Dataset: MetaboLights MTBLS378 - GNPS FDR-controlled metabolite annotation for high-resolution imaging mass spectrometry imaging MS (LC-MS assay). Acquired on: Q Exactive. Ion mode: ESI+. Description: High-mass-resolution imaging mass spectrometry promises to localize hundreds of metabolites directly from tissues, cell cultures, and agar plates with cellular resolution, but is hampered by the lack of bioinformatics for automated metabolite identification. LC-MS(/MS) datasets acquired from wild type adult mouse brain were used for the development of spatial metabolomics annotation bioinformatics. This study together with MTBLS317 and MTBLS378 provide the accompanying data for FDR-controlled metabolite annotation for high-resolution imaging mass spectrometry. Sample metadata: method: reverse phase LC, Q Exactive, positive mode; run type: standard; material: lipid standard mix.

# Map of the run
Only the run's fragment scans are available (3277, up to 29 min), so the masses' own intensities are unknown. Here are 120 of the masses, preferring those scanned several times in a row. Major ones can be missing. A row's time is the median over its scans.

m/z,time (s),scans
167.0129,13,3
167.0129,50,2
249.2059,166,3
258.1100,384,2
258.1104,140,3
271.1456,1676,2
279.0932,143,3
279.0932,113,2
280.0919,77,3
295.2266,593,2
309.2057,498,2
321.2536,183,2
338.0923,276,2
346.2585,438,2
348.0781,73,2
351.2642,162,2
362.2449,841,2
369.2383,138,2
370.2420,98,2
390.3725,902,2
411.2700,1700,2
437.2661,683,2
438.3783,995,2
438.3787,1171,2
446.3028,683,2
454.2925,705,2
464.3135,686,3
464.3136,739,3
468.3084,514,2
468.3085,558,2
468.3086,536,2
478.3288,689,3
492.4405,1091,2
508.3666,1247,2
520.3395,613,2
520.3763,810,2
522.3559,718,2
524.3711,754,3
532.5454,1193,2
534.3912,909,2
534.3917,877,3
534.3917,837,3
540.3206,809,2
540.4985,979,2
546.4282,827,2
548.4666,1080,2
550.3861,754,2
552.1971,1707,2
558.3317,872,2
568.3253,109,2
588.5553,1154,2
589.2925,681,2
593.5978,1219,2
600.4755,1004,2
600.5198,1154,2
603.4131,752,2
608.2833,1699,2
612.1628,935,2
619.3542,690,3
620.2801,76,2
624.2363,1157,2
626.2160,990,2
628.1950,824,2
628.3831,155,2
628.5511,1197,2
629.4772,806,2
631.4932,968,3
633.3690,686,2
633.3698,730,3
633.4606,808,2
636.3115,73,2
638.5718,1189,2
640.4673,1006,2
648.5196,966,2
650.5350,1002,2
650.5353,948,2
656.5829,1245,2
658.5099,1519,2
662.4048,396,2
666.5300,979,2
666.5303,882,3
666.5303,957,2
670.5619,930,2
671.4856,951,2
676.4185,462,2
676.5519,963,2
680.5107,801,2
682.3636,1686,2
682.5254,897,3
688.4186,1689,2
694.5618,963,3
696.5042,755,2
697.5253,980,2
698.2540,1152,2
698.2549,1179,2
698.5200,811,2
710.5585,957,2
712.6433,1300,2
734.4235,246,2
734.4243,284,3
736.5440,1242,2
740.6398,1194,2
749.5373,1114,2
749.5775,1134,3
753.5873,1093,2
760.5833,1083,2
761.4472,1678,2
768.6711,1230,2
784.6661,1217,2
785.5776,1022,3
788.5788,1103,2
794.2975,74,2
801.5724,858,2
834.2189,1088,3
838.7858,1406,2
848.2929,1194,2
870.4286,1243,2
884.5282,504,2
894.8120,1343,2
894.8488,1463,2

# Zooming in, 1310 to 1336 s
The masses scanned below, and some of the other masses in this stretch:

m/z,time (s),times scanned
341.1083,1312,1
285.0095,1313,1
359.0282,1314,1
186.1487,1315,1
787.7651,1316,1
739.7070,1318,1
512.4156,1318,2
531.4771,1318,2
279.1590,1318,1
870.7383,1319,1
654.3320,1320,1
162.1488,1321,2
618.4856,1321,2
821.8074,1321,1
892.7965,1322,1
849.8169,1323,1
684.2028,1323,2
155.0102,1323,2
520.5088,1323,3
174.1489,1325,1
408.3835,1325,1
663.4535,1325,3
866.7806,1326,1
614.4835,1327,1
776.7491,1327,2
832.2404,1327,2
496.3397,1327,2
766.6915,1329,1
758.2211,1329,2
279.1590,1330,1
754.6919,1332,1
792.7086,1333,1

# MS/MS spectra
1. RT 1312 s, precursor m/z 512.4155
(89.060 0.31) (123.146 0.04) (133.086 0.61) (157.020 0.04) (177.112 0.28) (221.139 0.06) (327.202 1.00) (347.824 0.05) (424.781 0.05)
C26H58NO8+; most likely C26H54O8 as [M+NH4]+. No structure assigned. (p = 0.95). Class: Organooxygen compounds.
Assigned peaks: 327.202 = C14H31O8+ | 221.139 = C10H21O5+ | 177.112 = C8H17O4+ | 133.086 = C6H13O3+ | 89.060 = C4H9O2+
Chance of each structure for C26H54O8 [M+NH4]+: Dodecylheptaglycol, CCCCCCCCCCCCOCCOCCOCCOCCOCCOCCOCCO: 18% | CCCCCCCCCCC(C)OCCOCCOCCOCCOCCOCCOCCO (in silico): 7% | CCCCCCCC(CCCC)OCCOCCOCCOCCOCCOCCOCCO: 6% | not listed: 69%

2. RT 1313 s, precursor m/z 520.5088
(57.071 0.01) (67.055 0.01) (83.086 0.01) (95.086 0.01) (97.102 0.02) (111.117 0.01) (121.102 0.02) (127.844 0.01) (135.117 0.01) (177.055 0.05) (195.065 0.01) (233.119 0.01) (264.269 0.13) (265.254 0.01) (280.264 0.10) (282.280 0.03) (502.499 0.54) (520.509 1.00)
Composition C34H66NO2+; not identified further. (p = 1.00).
Assigned peaks: 520.509 = precursor | 502.499 = C34H64NO+ (loss of H2O) | 282.280 = C18H36NO+ | 280.264 = C18H34NO+ | 264.269 = C18H34N+

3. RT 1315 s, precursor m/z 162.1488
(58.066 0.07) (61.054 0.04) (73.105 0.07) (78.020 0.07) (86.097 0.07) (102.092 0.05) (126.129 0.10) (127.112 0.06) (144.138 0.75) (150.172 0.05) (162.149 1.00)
Composition C8H20NO2+; not identified further. (p = 0.99).
Assigned peaks: 162.149 = precursor | 144.138 = C8H18NO+ (loss of H2O) | 127.112 = C8H15O+ (loss of H2O + NH3) | 126.129 = C8H16N+ (loss of 2 H2O) | 102.092 = C5H12NO+ (loss of C3H8O) | 86.097 = C5H12N+ (loss of C3H8O2) | 58.066 = C3H8N+

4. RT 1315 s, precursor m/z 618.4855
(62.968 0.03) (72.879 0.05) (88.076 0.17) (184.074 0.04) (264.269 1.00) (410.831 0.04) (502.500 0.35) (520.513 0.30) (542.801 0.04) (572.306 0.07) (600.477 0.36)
Probably CerP 34:1;O2, C34H68NO6P, as [M+H]+. (p = 0.79).
Assigned peaks: 600.477 = C34H67NO5P+ (loss of H2O) | 264.269 = C18H34N+ | 88.076 = C4H10NO+

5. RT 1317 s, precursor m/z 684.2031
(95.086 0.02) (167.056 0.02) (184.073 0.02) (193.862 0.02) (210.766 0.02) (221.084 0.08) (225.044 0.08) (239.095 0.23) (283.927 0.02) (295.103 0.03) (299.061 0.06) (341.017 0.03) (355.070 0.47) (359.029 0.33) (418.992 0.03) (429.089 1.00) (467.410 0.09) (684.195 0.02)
Likely siloxane background ion. (p = 0.95)

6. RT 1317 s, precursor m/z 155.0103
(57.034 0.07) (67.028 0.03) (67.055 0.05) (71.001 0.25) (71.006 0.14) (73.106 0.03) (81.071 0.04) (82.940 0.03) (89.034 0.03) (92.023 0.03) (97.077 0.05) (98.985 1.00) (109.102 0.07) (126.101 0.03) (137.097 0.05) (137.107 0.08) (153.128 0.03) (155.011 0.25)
Composition C3H8O5P+; not identified further. This scan alone may not settle the call. (p = 0.97).
Assigned peaks: 155.011 = precursor | 98.985 = H4O4P+ (loss of C3H4O) | 57.034 = C3H5O+ (loss of H3PO4)
Chance of each structure: Glycerol 3-phosphate, O=P(O)(O)OCC(O)CO as [M+H-H2O]+: 28% | hydroxyacetone phosphate, CC(=O)COP(=O)(O)O as [M+H]+: 4% | not listed: 68%

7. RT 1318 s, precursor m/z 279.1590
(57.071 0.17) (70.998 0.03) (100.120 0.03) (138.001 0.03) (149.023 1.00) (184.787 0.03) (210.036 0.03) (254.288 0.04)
C16H23O4+; most likely C16H22O4 as [M+H]+. No structure assigned. (p = 0.98). Class: Benzene and substituted derivatives.
Assigned peaks: 149.023 = C8H5O3+ | 57.071 = C4H9+

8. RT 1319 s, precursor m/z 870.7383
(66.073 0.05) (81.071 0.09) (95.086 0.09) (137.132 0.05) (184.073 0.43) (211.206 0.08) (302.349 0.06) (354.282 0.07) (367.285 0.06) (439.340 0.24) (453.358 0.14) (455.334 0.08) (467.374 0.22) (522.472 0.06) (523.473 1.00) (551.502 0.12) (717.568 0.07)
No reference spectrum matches. Formula: undetermined. Low-mass fragments fit 137.132 C10H17+, 95.086 C7H11+.

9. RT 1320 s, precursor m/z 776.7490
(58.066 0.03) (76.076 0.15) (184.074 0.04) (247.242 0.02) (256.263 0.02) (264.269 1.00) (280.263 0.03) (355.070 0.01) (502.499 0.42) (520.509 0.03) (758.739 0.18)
C50H98NO4+; most likely C50H97NO4 as [M+H]+. No structure assigned. (p = 0.97). Class: Fatty Acyls.
Assigned peaks: 758.739 = C50H96NO3+ (loss of H2O) | 502.499 = C34H64NO+ | 264.269 = C18H34N+ | 76.076 = C3H10NO+
Chance of each structure for C50H97NO4 [M+H]+: CCCCCCCCCCCCCC=CC(O)C(COC(=O)CCCCCCCCCCCCCCC)NC(=O)CCCCCCCCCCCCCCC: 46% | CCCCCCCCCCCCCC=CC(O)C(CO)N(C(=O)CCCCCCCCCCCCCCC)C(=O)CCCCCCCCCCCCCCC: 4% | not listed: 50%

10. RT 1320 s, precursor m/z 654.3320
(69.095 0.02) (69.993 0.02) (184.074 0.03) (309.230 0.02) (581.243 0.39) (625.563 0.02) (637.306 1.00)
[M+NH4]+ of C33H50O8P2; best candidate, uncertain: CC(C)(C)c1ccc(OP2(=O)OCC3(CO2)COP(=O)(Oc2ccc(C(C)(C)C)cc2C(C)(C)C)OC3)c(C(C)(C)C)c1. This scan alone may not settle the call. (p = 0.57).
Assigned peaks: 637.306 = C33H51O8P2+ (loss of NH3) | 581.243 = C29H43O8P2+ (loss of C4H11N)
Chance of each structure for C33H50O8P2 [M+NH4]+: CC(C)(C)c1ccc(OP2(=O)OCC3(CO2)COP(=O)(Oc2ccc(C(C)(C)C)cc2C(C)(C)C)OC3)c(C(C)(C)C)c1: 57% | not listed: 43%

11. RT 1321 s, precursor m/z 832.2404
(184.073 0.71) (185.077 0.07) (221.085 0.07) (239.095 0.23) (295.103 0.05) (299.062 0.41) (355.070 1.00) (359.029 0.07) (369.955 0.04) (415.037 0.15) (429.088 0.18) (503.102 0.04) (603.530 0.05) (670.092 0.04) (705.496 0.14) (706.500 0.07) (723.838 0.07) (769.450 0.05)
Likely siloxane background ion. (p = 0.95)

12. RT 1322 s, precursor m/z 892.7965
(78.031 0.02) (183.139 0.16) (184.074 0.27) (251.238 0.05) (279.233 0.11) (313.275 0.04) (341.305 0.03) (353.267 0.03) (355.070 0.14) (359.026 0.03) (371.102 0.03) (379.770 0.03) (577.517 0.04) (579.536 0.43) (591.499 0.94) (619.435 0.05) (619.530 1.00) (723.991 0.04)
C55H106NO7+; most likely C55H102O7 as [M+NH4]+. No structure assigned. (p = 0.74).
Assigned peaks: 619.530 = C39H71O5+ | 591.499 = C37H67O5+ | 579.536 = C37H71O4+ | 279.233 = C18H31O2+ | 251.238 = C17H31O+ | 183.139 = C11H19O2+

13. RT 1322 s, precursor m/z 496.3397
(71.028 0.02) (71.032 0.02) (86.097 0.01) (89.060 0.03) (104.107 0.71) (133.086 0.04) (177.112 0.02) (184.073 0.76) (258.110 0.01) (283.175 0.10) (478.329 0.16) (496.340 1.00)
[M+H]+ of LPC 16:0, C24H50NO7P (rule-based lipid annotation). Branching and the place of the chain on the backbone are not determined.
Assigned peaks: 496.340 = precursor | 478.329 = C24H49NO6P+ (loss of H2O) | 104.107 = C5H14NO+

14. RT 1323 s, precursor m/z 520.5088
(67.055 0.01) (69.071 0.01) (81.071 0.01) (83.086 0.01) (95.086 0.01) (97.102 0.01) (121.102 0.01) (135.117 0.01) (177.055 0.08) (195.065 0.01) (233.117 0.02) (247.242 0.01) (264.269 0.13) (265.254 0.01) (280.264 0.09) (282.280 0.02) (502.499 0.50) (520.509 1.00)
Composition C34H66NO2+; not identified further. (p = 1.00).
Assigned peaks: 520.509 = precursor | 502.499 = C34H64NO+ (loss of H2O) | 282.280 = C18H36NO+ | 280.264 = C18H34NO+ | 264.269 = C18H34N+

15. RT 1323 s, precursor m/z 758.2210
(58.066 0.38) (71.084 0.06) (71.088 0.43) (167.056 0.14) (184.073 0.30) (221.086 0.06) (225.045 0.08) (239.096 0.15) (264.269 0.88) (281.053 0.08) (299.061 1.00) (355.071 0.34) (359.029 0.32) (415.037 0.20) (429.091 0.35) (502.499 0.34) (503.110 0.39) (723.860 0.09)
Likely siloxane background ion. This scan alone may not settle the call. (p = 0.93)

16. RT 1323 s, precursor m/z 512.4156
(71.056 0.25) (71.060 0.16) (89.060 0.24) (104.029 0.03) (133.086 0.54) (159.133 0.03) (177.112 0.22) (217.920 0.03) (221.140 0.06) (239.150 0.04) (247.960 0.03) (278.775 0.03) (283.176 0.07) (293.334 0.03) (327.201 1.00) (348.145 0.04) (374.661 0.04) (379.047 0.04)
C26H58NO8+; most likely C26H54O8 as [M+NH4]+. No structure assigned. (p = 0.93). Class: Organooxygen compounds.
Assigned peaks: 327.201 = C14H31O8+ | 283.176 = C12H27O7+ | 239.150 = C10H23O6+ | 221.140 = C10H21O5+ | 177.112 = C8H17O4+ | 133.086 = C6H13O3+ | 89.060 = C4H9O2+
Chance of each structure for C26H54O8 [M+NH4]+: Dodecylheptaglycol, CCCCCCCCCCCCOCCOCCOCCOCCOCCOCCOCCO: 18% | CCCCCCCCCCC(C)OCCOCCOCCOCCOCCOCCOCCO (in silico): 7% | CCCCCCCC(CCCC)OCCOCCOCCOCCOCCOCCOCCO: 6% | not listed: 69%

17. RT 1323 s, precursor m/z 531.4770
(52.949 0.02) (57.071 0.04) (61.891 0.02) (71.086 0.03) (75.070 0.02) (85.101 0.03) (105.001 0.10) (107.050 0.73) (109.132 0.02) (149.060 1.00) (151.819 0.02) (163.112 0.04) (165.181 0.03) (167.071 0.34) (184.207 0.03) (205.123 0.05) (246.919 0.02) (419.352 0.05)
Likely Irganox 1076, CCCCCCCCCCCCCCCCCCOC(=O)CCc1cc(C(C)(C)C)c(O)c(C(C)(C)C)c1 or a close isomer (C35H62O3, [M+H]+). (p = 0.76). Class: Fatty Acyls.
Assigned peaks: 419.352 = C27H47O3+ | 205.123 = C13H17O2+ | 167.071 = C9H11O3+ | 163.112 = C11H15O+ | 149.060 = C9H9O2+ | 107.050 = C7H7O+ | 57.071 = C4H9+

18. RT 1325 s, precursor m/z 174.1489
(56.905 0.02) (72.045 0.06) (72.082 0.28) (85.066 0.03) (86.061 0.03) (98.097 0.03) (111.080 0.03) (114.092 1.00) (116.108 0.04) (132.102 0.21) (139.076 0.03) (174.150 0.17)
C9H20NO2+; most likely C9H19NO2 as [M+H]+. No structure assigned. (p = 0.97).
Assigned peaks: 174.150 = precursor | 132.102 = C6H14NO2+ (loss of C3H6) | 114.092 = C6H12NO+ (loss of C3H8O) | 72.082 = C4H10N+ | 72.045 = C3H6NO+
Chance of each structure for C9H19NO2 [M+H]+: CC(=O)CC(C)NC(C)(C)CO (in silico): 14% | not listed: 86%

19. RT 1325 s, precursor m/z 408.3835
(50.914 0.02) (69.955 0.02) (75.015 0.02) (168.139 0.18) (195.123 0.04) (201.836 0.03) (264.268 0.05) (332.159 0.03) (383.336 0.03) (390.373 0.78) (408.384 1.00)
Composition C26H50NO2+; not identified further. (p = 0.99).
Assigned peaks: 408.384 = precursor | 390.373 = C26H48NO+ (loss of H2O) | 264.268 = C18H34N+ | 168.139 = C10H18NO+

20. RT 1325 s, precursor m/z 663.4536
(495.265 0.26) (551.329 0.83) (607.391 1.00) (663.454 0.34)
Likely Tris(2,4-di-tert-butylphenyl)phosphate, CC(C)(C)c1ccc(OP(=O)(Oc2ccc(C(C)(C)C)cc2C(C)(C)C)Oc2ccc(C(C)(C)C)cc2C(C)(C)C)c(C(C)(C)C)c1 (C42H63O4P, [M+H]+). (p = 0.78). Class: Organic phosphoric acids and derivatives.
Assigned peaks: 663.454 = precursor | 607.391 = C38H56O4P+ (loss of C4H8) | 551.329 = C34H48O4P+ | 495.265 = C30H40O4P+
Chance of each structure for C42H63O4P [M+H]+: Tris(2,4-di-tert-butylphenyl)phosphate, CC(C)(C)c1ccc(OP(=O)(Oc2ccc(C(C)(C)C)cc2C(C)(C)C)Oc2ccc(C(C)(C)C)cc2C(C)(C)C)c(C(C)(C)C)c1: 78% | not listed: 22%

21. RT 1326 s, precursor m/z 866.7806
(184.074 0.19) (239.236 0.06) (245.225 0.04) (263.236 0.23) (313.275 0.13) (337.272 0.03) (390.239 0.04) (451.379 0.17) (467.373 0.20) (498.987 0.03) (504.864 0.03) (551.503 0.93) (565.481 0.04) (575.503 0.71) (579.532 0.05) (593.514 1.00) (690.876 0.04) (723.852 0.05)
Ion formula probably C53H104NO7+.
Assigned peaks: 593.514 = C37H69O5+ | 551.503 = C35H67O4+ | 467.373 = C28H51O5+ | 451.379 = C28H51O4+ | 313.275 = C19H37O3+

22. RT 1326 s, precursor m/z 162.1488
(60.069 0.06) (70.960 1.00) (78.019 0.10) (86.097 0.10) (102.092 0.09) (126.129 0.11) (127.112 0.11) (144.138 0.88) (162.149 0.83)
C8H20NO2+; most likely C8H19NO2 as [M+H]+. No structure assigned. (p = 0.92).
Assigned peaks: 162.149 = precursor | 144.138 = C8H18NO+ (loss of H2O) | 127.112 = C8H15O+ (loss of H2O + NH3) | 126.129 = C8H16N+ (loss of 2 H2O) | 102.092 = C5H12NO+ (loss of C3H8O) | 86.097 = C5H12N+ (loss of C3H8O2)

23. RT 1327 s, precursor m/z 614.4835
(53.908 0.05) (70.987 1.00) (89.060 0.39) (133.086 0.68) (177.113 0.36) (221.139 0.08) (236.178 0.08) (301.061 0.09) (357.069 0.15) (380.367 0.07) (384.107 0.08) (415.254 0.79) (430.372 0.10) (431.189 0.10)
C31H68NO10+; most likely C31H64O10 as [M+NH4]+. No structure assigned. (p = 0.71).
Assigned peaks: 415.254 = C18H39O10+ | 221.139 = C10H21O5+ | 177.113 = C8H17O4+ | 133.086 = C6H13O3+ | 89.060 = C4H9O2+
Chance of each structure for C31H64O10 [M+NH4]+: CCCCCCCCCCCCCOCCOCCOCCOCCOCCOCCOCCOCCOCCO: 12% | not listed: 88%

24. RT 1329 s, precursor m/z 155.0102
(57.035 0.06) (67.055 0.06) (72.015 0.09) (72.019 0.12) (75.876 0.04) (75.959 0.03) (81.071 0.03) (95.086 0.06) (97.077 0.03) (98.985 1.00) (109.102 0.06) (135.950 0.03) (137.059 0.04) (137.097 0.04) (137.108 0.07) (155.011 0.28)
Composition C3H8O5P+; not identified further. May be an in-source fragment. (p = 0.99).
Assigned peaks: 155.011 = precursor | 98.985 = H4O4P+ (loss of C3H4O) | 57.035 = C3H5O+ (loss of H3PO4)

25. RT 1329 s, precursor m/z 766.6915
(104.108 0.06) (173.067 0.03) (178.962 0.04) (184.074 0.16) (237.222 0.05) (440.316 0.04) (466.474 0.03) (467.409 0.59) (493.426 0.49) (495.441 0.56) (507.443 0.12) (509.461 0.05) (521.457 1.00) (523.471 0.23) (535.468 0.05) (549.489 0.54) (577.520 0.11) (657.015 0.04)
triacylglycerol; TG 44:1; C47H88O6; [M+NH4]+. Sum composition; the individual chains are not resolved.
Assigned peaks: 577.520 = C37H69O4+ | 549.489 = C35H65O4+ | 521.457 = C33H61O4+ | 507.443 = C32H59O4+ | 495.441 = C31H59O4+ | 493.426 = C31H57O4+ | 467.409 = C29H55O4+ | 237.222 = C16H29O+

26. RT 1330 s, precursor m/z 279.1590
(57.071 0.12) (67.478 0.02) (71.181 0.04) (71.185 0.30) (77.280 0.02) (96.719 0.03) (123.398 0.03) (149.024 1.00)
C16H23O4+; most likely C16H22O4 as [M+H]+. No structure assigned. (p = 0.89). Class: Benzene and substituted derivatives. This scan alone may not settle the call.
Assigned peaks: 149.024 = C8H5O3+ | 57.071 = C4H9+

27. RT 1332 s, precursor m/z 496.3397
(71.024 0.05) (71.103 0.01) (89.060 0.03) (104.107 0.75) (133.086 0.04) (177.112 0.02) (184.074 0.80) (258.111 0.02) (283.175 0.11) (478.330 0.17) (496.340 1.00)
LPC 16:0, C24H50NO7P, [M+H]+; lysophosphatidylcholine by its class-specific fragments.
Assigned peaks: 496.340 = precursor | 478.330 = C24H49NO6P+ (loss of H2O) | 104.107 = C5H14NO+

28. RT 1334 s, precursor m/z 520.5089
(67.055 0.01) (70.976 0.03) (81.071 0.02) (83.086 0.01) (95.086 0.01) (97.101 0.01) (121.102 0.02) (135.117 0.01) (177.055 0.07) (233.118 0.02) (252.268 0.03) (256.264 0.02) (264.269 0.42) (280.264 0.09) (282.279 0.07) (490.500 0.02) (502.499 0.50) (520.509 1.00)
Composition C34H66NO2+; not identified further. (p = 1.00). Class: Sphingolipids.
Assigned peaks: 520.509 = precursor | 502.499 = C34H64NO+ (loss of H2O) | 282.279 = C18H36NO+ | 280.264 = C18H34NO+ | 264.269 = C18H34N+ | 252.268 = C17H34N+

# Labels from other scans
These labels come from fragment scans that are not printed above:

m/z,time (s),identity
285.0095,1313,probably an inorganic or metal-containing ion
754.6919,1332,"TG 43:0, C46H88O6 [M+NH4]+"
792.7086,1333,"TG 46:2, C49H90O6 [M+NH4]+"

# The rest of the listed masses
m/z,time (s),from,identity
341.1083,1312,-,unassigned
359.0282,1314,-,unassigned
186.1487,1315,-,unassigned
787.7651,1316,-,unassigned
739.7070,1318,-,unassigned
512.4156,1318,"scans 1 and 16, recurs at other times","probably C26H54O8 [M+NH4]+ (perhaps background, or a peak's tail)"
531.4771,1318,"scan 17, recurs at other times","likely Irganox 1076 or an isomer, C35H62O3 [M+H]+, usually a lab contaminant (perhaps background, or a peak's tail)"
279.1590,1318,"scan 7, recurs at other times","probably C16H22O4 [M+H]+ (perhaps background, or a peak's tail)"
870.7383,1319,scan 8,unassigned
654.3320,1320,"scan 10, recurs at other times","tentatively CC(C)(C)c1ccc(OP2(=O)OCC3(CO2)COP(=O)(Oc2ccc(C(C)(C)C)cc2C(C)(C)C)OC3)c(C(C)(C)C)c1, C33H50O8P2 [M+NH4]+, usually a lab contaminant (perhaps background, or a peak's tail)"
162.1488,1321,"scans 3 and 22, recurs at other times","probably C8H19NO2 [M+H]+ (perhaps background, or a peak's tail)"
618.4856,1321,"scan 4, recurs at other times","likely CerP 34:1;O2, C34H68NO6P [M+H]+ (perhaps background, or a peak's tail)"
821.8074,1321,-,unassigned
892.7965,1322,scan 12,probably C55H102O7 [M+NH4]+
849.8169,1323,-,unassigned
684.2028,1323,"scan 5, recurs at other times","probably a siloxane background ion (perhaps background, or a peak's tail)"
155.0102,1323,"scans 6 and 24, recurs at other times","probably C3H8O5P+ (perhaps background, or a peak's tail)"
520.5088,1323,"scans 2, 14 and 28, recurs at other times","C34H66NO2+ (perhaps background, or a peak's tail)"
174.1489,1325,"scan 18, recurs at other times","probably C9H19NO2 [M+H]+ (perhaps background, or a peak's tail)"
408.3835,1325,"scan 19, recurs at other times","C26H50NO2+ (perhaps background, or a peak's tail)"
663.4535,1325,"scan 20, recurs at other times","likely Tris(2,4-di-tert-butylphenyl)phosphate, C42H63O4P [M+H]+, usually a lab contaminant (perhaps background, or a peak's tail)"
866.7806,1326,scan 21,tentatively C53H104NO7+
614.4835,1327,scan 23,probably C31H64O10 [M+NH4]+
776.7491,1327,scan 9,probably C50H97NO4 [M+H]+
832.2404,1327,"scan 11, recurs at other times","probably a siloxane background ion (perhaps background, or a peak's tail)"
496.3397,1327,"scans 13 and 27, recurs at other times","LPC 16:0, C24H50NO7P [M+H]+ (perhaps background, or a peak's tail)"
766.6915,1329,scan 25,"TG 44:1, C47H88O6 [M+NH4]+"
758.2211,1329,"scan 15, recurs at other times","probably a siloxane background ion (perhaps background, or a peak's tail)"
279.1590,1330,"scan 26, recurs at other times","probably C16H22O4 [M+H]+ (perhaps background, or a peak's tail)"